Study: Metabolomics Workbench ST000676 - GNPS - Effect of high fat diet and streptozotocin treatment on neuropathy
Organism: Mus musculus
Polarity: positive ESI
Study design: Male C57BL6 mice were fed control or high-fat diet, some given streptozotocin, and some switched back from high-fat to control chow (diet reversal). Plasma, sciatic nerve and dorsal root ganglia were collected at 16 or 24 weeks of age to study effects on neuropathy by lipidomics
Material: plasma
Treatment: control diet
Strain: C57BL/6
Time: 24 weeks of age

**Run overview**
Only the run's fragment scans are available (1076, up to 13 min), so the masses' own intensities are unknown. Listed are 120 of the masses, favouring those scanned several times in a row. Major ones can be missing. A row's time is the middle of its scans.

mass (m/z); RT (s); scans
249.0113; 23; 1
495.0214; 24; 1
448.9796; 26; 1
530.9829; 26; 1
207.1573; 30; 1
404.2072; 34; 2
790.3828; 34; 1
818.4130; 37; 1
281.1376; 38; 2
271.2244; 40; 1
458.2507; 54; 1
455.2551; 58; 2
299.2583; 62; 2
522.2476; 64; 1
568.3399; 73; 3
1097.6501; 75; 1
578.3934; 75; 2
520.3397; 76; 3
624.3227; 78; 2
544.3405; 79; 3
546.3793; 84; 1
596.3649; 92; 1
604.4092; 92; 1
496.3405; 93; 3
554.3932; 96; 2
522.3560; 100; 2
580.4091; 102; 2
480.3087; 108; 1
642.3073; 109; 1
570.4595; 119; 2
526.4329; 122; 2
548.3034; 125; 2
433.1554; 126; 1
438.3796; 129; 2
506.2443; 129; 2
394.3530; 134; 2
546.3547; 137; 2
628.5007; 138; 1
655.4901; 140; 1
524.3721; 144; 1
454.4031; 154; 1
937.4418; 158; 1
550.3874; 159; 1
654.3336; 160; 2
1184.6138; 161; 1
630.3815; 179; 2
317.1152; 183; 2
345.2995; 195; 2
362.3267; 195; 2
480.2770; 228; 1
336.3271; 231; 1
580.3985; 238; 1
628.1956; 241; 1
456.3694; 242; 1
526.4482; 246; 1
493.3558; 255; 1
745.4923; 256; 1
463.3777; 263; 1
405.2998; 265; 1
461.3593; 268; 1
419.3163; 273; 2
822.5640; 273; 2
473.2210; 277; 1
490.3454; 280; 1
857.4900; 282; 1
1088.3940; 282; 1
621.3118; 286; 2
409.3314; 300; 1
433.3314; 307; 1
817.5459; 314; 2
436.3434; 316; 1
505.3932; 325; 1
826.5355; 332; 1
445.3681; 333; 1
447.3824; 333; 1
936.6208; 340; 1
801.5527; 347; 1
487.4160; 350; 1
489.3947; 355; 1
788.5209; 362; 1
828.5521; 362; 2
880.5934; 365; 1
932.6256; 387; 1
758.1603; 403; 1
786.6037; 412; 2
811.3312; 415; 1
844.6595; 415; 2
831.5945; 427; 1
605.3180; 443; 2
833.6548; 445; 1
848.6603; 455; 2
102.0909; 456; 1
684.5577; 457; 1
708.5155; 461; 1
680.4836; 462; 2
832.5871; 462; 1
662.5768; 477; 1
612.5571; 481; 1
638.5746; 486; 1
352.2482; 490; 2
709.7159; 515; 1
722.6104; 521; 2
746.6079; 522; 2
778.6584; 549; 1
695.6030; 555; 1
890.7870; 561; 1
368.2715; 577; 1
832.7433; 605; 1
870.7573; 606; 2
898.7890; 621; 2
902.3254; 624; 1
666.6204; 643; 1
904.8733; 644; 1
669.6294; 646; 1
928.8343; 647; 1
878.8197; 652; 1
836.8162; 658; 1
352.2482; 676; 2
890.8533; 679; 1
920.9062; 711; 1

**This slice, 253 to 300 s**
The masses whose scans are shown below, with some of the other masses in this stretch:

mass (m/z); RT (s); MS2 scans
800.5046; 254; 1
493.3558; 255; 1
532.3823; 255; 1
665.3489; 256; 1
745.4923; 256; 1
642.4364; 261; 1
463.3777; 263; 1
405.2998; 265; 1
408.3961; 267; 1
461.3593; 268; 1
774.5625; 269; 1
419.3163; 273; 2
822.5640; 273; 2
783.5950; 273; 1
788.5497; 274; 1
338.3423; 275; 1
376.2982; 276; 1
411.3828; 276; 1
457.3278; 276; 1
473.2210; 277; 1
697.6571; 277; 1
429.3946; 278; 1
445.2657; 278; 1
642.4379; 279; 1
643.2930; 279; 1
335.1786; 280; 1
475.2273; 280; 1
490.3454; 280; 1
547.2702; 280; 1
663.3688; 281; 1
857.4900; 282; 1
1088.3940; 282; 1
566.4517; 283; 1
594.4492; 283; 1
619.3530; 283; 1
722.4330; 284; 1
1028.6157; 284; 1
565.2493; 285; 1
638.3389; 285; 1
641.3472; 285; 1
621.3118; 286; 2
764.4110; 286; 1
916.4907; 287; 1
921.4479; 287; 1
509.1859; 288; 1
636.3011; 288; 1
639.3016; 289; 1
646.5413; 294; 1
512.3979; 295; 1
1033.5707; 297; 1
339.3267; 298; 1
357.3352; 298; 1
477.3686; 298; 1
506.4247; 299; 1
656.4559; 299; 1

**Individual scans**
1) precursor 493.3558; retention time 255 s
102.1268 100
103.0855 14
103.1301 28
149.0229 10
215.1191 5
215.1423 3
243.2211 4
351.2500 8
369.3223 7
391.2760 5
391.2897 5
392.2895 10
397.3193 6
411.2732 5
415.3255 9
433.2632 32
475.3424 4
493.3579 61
Fragments with one fitting formula: 103.0855 C4H11N2O+, 102.1268 C6H16N+.

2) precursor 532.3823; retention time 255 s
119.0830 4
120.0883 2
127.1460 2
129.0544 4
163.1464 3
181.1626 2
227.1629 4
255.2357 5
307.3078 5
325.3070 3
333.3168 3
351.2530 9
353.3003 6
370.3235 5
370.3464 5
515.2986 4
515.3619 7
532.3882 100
No annotation.

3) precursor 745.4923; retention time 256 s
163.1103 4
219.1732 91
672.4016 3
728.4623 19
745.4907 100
Tentatively CC(C)(C)c1cc(Cn2c(=O)n(Cc3cc(C(C)(C)C)c(O)c(C(C)(C)C)c3)c(=O)n(Cc3cc(C(C)(C)C)c(O)c(C(C)(C)C)c3)c2=O)ccc1O (C44H61N3O6, [M+NH4]+). Class: Benzene and substituted derivatives.
Assigned peaks: 219.1732: C15H23O+ | 728.4623: C44H62N3O6+ loss of NH3 | 745.4907: precursor
Structure candidates for C44H61N3O6 [M+NH4]+, most likely first: CC(C)(C)c1cc(Cn2c(=O)n(Cc3cc(C(C)(C)C)c(O)c(C(C)(C)C)c3)c(=O)n(Cc3cc(C(C)(C)C)c(O)c(C(C)(C)C)c3)c2=O)ccc1O (0.67) | not listed (0.33)

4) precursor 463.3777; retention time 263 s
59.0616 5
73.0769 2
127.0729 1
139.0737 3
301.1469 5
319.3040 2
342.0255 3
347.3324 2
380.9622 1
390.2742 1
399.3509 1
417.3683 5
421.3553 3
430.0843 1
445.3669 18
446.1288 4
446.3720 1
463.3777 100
Ion formula probably C29H51O4+. A better scan would help confirm this.

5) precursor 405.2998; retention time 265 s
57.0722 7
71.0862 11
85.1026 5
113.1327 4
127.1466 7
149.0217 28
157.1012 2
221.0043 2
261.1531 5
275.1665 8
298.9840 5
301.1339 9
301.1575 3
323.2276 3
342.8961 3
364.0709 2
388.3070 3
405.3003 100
Composition C25H41O4+; not identified further. A better scan would help confirm this.

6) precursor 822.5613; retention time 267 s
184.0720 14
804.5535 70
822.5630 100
Likely the lipid PC 38:6;O (C46H80NO9P, [M+H]+).
Assigned peaks: 184.0720: C5H15NO4P+ | 804.5535: C46H79NO8P+ loss of H2O | 822.5630: precursor

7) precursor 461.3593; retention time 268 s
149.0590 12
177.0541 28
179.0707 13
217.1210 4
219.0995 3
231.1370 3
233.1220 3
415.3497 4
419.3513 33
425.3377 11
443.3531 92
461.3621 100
Composition C29H49O4+; not identified further. Class: Prenol lipids.
Assigned peaks: 149.0590: C9H9O2+ | 177.0541: C10H9O3+ | 179.0707: C10H11O3+ | 217.1210: C14H17O2+ | 419.3513: C27H47O3+ loss of C2H2O | 425.3377: C29H45O2+ loss of 2 H2O | 443.3531: C29H47O3+ loss of H2O | 461.3621: precursor
Structure candidates for C29H48O4 [M+H]+, most likely first: Cc1c(C)c2c(c(C(=O)O)c1O)CCC(C)(CCCC(C)CCCC(C)CCCC(C)C)O2 (0.27) | Cc1c(O)c(C)c(C(=O)O)c2c1CCC(C)(CCCC(C)CCCC(C)CCCC(C)C)O2 (0.23) | Cc1c(O)c(C(=O)O)c(C)c2c1CCC(C)(CCCC(C)CCCC(C)CCCC(C)C)O2 (in silico) (0.05) | CCCCCCCCCCCCCCCCC1(C)CCc2c(c(C)c(C)c(O)c2C(=O)O)O1 (0.04) | not listed (0.41)

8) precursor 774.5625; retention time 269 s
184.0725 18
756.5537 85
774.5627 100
A weak lead: PC 34:2;O, C42H80NO9P, [M+H]+. A better scan would help confirm this.
Assigned peaks: 184.0725: C5H15NO4P+ | 756.5537: C42H79NO8P+ loss of H2O | 774.5627: precursor

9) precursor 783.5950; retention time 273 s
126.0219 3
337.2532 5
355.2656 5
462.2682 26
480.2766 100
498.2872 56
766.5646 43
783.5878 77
C44H83N2O7S+; most likely C44H79NO7S as [M+NH4]+. No structure assigned.

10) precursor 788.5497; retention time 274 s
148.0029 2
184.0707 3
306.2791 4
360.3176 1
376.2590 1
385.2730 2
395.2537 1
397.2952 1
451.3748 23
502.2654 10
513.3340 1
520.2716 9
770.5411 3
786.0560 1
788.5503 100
Appears at about the same time as scan 9, and the two masses fit one molecule, C44H79NO7S, as [M+NH4]+ there and [M+Na]+ here. So this ion is probably C44H79NNaO7S+.
Assigned peaks: 306.2791: C20H36NO+ | 397.2952: C23H41O5+ | 520.2716: C26H43NNaO6S+ | 770.5411: C44H77NNaO6S+ loss of H2O | 788.5503: precursor

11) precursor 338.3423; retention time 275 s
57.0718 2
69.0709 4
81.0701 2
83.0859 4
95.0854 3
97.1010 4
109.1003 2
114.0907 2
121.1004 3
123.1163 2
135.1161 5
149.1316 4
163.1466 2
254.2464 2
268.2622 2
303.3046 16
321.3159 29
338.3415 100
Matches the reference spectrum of FA 22:1 amide: C22H43NO, ion [M+H]+. The chain is known only by its carbons and double bonds. Belongs to fatty acid amide.
Assigned peaks: 81.0701: C6H9+ | 83.0859: C6H11+ | 95.0854: C7H11+ | 97.1010: C7H13+ | 109.1003: C8H13+ | 114.0907: C6H12NO+ | 121.1004: C9H13+ | 123.1163: C9H15+ | 135.1161: C10H15+ | 149.1316: C11H17+ | 254.2464: C16H32NO+ loss of C6H12 | 268.2622: C17H34NO+ loss of C5H10 | 303.3046: C22H39+ loss of H2O + NH3 | 321.3159: C22H41O+ loss of NH3 | 338.3415: precursor

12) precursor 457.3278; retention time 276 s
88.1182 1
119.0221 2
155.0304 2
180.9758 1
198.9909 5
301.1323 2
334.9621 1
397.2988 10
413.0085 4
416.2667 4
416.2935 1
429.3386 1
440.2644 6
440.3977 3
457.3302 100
Ion formula probably C27H46NaO4+. This ion alone may not settle the call.

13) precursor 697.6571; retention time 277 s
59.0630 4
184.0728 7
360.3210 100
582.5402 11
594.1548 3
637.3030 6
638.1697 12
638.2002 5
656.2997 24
Elutes with scan 11, and the two masses fit one molecule, C22H43NO, as [M+H]+ there and [2M+Na]+ here. The ion is then C44H86N2NaO2+.
Assigned peaks: 360.3210: C22H43NNaO+

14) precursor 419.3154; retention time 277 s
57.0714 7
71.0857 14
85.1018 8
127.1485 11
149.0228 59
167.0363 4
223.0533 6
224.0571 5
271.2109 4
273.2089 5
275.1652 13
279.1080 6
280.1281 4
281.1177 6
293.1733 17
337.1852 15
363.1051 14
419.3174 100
C26H43O4+; most likely C26H42O4 as [M+H]+. No structure assigned. Class: Benzene and substituted derivatives.
Assigned peaks: 71.0857: C5H11+ | 85.1018: C6H13+ | 127.1485: C9H19+ | 149.0228: C8H5O3+ | 275.1652: C17H23O3+ loss of C9H20O | 293.1733: C17H25O4+ loss of C9H18 | 419.3174: precursor
Structure candidates for C26H42O4 [M+H]+, most likely first: Diisononyl phthalate, CC(C)CCCCCCOC(=O)c1ccccc1C(=O)OCCCCCCC(C)C (0.16) | Bis(3,5,5-trimethylhexyl) phthalate, CC(CCOC(=O)c1ccccc1C(=O)OCCC(C)CC(C)(C)C)CC(C)(C)C (0.06) | Dinonyl phthalate, CCCCCCCCCOC(=O)c1ccccc1C(=O)OCCCCCCCCC (0.04) | not listed (0.74)

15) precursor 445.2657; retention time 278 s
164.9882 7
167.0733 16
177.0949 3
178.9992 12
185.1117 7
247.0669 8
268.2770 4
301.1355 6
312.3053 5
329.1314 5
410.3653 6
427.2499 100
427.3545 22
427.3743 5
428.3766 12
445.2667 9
Ion formula probably C20H37N4O7+. The call may need more than this one scan.

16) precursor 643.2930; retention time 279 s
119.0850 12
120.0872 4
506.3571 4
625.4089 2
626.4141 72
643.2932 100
Composition C33H50NaO7P2+; not identified further. This ion alone may not settle the call.

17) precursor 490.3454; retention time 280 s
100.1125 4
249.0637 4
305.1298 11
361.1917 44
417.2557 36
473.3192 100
Ion formula probably C29H49NO3P+. Class: Benzene and substituted derivatives.
Assigned peaks: 305.1298: C17H22O3P+ loss of C12H27N | 361.1917: C21H30O3P+ loss of C8H19N | 417.2557: C25H38O3P+ loss of C4H11N | 473.3192: C29H46O3P+ loss of NH3

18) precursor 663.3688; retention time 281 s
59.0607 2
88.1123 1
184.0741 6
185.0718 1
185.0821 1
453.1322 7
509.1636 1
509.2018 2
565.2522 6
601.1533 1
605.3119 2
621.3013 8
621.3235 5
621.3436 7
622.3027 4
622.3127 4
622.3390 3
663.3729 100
Fragments with one fitting formula: 88.1123 C5H14N+, 59.0607 C2H7N2+.

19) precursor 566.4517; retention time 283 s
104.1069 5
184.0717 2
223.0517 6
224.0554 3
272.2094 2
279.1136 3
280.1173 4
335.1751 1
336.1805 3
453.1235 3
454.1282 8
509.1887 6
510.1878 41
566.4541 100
Ion formula probably C30H65NO6P+.

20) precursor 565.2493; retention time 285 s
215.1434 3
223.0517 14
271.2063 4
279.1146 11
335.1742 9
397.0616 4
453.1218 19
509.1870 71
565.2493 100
Ion formula probably C29H43O7P2+.
Assigned peaks: 223.0517: C11H12O3P+ | 271.2063: C19H27O+ | 397.0616: C17H19O7P2+ loss of C12H24 | 453.1218: C21H27O7P2+ loss of C8H16 | 509.1870: C25H35O7P2+ loss of C4H8 | 565.2493: precursor

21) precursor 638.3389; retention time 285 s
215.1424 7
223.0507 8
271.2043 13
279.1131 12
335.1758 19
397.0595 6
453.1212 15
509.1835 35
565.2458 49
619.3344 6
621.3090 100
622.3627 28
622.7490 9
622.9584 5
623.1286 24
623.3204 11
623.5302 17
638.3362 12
Ion formula probably C33H54NO7P2+.
Assigned peaks: 215.1424: C15H19O+ | 271.2043: C19H27O+ | 397.0595: C17H19O7P2+ | 453.1212: C21H27O7P2+ loss of C12H27N | 509.1835: C25H35O7P2+ loss of C8H19N | 565.2458: C29H43O7P2+ loss of C4H11N | 621.3090: C33H51O7P2+ loss of NH3 | 638.3362: precursor
Structure candidates for C33H50O7P2 [M+NH4]+, most likely first: CC(C)(C)c1ccc(OP2OCC3(CO2)COP(=O)(Oc2ccc(C(C)(C)C)cc2C(C)(C)C)OC3)c(C(C)(C)C)c1 (0.39) | not listed (0.61)

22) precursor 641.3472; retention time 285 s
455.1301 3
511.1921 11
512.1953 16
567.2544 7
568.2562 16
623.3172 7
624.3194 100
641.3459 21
Mass differences fit NH3 to 624.3194. Tentative formulas, best first: C35H49N2O9+ 0.20; C38H46FN4O4+ 0.10.

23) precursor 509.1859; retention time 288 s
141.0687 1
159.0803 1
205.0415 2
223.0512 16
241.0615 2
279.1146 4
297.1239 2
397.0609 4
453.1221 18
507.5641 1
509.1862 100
Reads as metal adduct ion.

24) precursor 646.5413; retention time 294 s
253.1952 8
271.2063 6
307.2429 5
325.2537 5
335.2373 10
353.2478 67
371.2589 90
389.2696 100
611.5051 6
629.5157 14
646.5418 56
Ion formula probably C40H72NO5+.
Assigned peaks: 253.1952: C19H25+ | 271.2063: C19H27O+ | 307.2429: C23H31+ | 325.2537: C23H33O+ | 335.2373: C24H31O+ | 353.2478: C24H33O2+ | 389.2696: C24H37O4+ | 611.5051: C40H67O4+ loss of H2O + NH3 | 629.5157: C40H69O5+ loss of NH3 | 646.5418: precursor

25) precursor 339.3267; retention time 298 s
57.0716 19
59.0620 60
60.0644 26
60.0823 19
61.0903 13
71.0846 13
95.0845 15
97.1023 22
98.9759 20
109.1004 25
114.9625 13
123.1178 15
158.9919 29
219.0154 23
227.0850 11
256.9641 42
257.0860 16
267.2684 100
Fragments with one fitting formula: 123.1178 C9H15+, 71.0846 C5H11+.

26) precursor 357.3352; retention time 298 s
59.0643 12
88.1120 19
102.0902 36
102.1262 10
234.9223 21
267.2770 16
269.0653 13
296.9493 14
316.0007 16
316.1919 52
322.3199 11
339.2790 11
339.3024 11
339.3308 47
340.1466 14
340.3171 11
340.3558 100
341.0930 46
Ion formula probably C22H45O3+. A better scan would help confirm this. Much of the strong signal is not assigned to this ion.

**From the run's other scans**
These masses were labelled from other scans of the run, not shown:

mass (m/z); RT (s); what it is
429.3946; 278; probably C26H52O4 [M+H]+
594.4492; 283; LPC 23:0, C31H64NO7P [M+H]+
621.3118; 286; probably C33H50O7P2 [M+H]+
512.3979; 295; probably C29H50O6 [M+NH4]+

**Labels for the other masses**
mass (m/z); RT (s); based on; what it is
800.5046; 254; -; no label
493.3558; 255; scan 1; no label
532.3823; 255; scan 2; no label
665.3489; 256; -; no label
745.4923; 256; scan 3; tentatively CC(C)(C)c1cc(Cn2c(=O)n(Cc3cc(C(C)(C)C)c(O)c(C(C)(C)C)c3)c(=O)n(Cc3cc(C(C)(C)C)c(O)c(C(C)(C)C)c3)c2=O)ccc1O, C44H61N3O6 [M+NH4]+, usually a lab contaminant
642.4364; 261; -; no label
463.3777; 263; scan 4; tentatively C29H51O4+
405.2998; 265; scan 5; probably C25H41O4+
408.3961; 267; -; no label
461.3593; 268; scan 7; C29H49O4+
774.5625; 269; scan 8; tentatively PC 34:2;O, C42H80NO9P [M+H]+
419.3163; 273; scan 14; probably C26H42O4 [M+H]+
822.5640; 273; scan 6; likely PC 38:6;O, C46H80NO9P [M+H]+
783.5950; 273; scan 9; probably C44H79NO7S [M+NH4]+
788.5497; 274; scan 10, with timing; probably [M+Na]+ of the molecule that gives 783.5950 (C44H79NO7S)
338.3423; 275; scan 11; putatively FA 22:1 amide, C22H43NO [M+H]+, usually a lab contaminant
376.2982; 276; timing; probably [M+K]+ of the molecule that gives 338.3423 (putatively FA 22:1 amide), usually a lab contaminant
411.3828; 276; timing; probably [M+H-H2O]+ of the molecule that gives 429.3946 (C26H52O4)
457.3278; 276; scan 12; tentatively C27H46NaO4+
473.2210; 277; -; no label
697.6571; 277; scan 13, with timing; probably [2M+Na]+ of the molecule that gives 338.3423 (putatively FA 22:1 amide), usually a lab contaminant
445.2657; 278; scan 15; tentatively C20H37N4O7+
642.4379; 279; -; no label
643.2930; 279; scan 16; probably C33H50NaO7P2+
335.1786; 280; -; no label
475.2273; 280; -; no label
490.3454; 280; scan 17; tentatively C29H49NO3P+
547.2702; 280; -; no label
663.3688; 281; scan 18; no label
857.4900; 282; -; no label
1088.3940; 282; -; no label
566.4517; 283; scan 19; tentatively C30H65NO6P+
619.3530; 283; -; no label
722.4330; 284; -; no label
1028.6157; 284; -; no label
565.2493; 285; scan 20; tentatively C29H43O7P2+
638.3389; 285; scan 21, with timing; probably [M+NH4]+ of the molecule that gives 621.3118 (C33H50O7P2)
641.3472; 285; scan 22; no label
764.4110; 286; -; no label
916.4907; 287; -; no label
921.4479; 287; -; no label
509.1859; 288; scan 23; probably a metal adduct ion
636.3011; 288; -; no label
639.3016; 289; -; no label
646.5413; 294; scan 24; tentatively C40H72NO5+
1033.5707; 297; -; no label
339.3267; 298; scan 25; no label
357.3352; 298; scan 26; tentatively C22H45O3+ (the spectrum may be mixed)
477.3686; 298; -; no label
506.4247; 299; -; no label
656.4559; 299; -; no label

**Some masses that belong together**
- At 273 s, 2 masses probably come from one molecule, C44H79NO7S: 783.5950 [M+NH4]+ and 788.5497 [M+Na]+.
- At 275 s, 3 masses probably come from one molecule, putatively FA 22:1 amide (C22H43NO), usually a lab contaminant: 338.3423 [M+H]+, 376.2982 [M+K]+ and 697.6571 [2M+Na]+.
- At 278 s, 2 masses probably come from one molecule, C26H52O4: 429.3946 [M+H]+ and 411.3828 [M+H-H2O]+.
- At 286 s, 2 masses probably come from one molecule, C33H50O7P2: 621.3118 [M+H]+ and 638.3389 [M+NH4]+.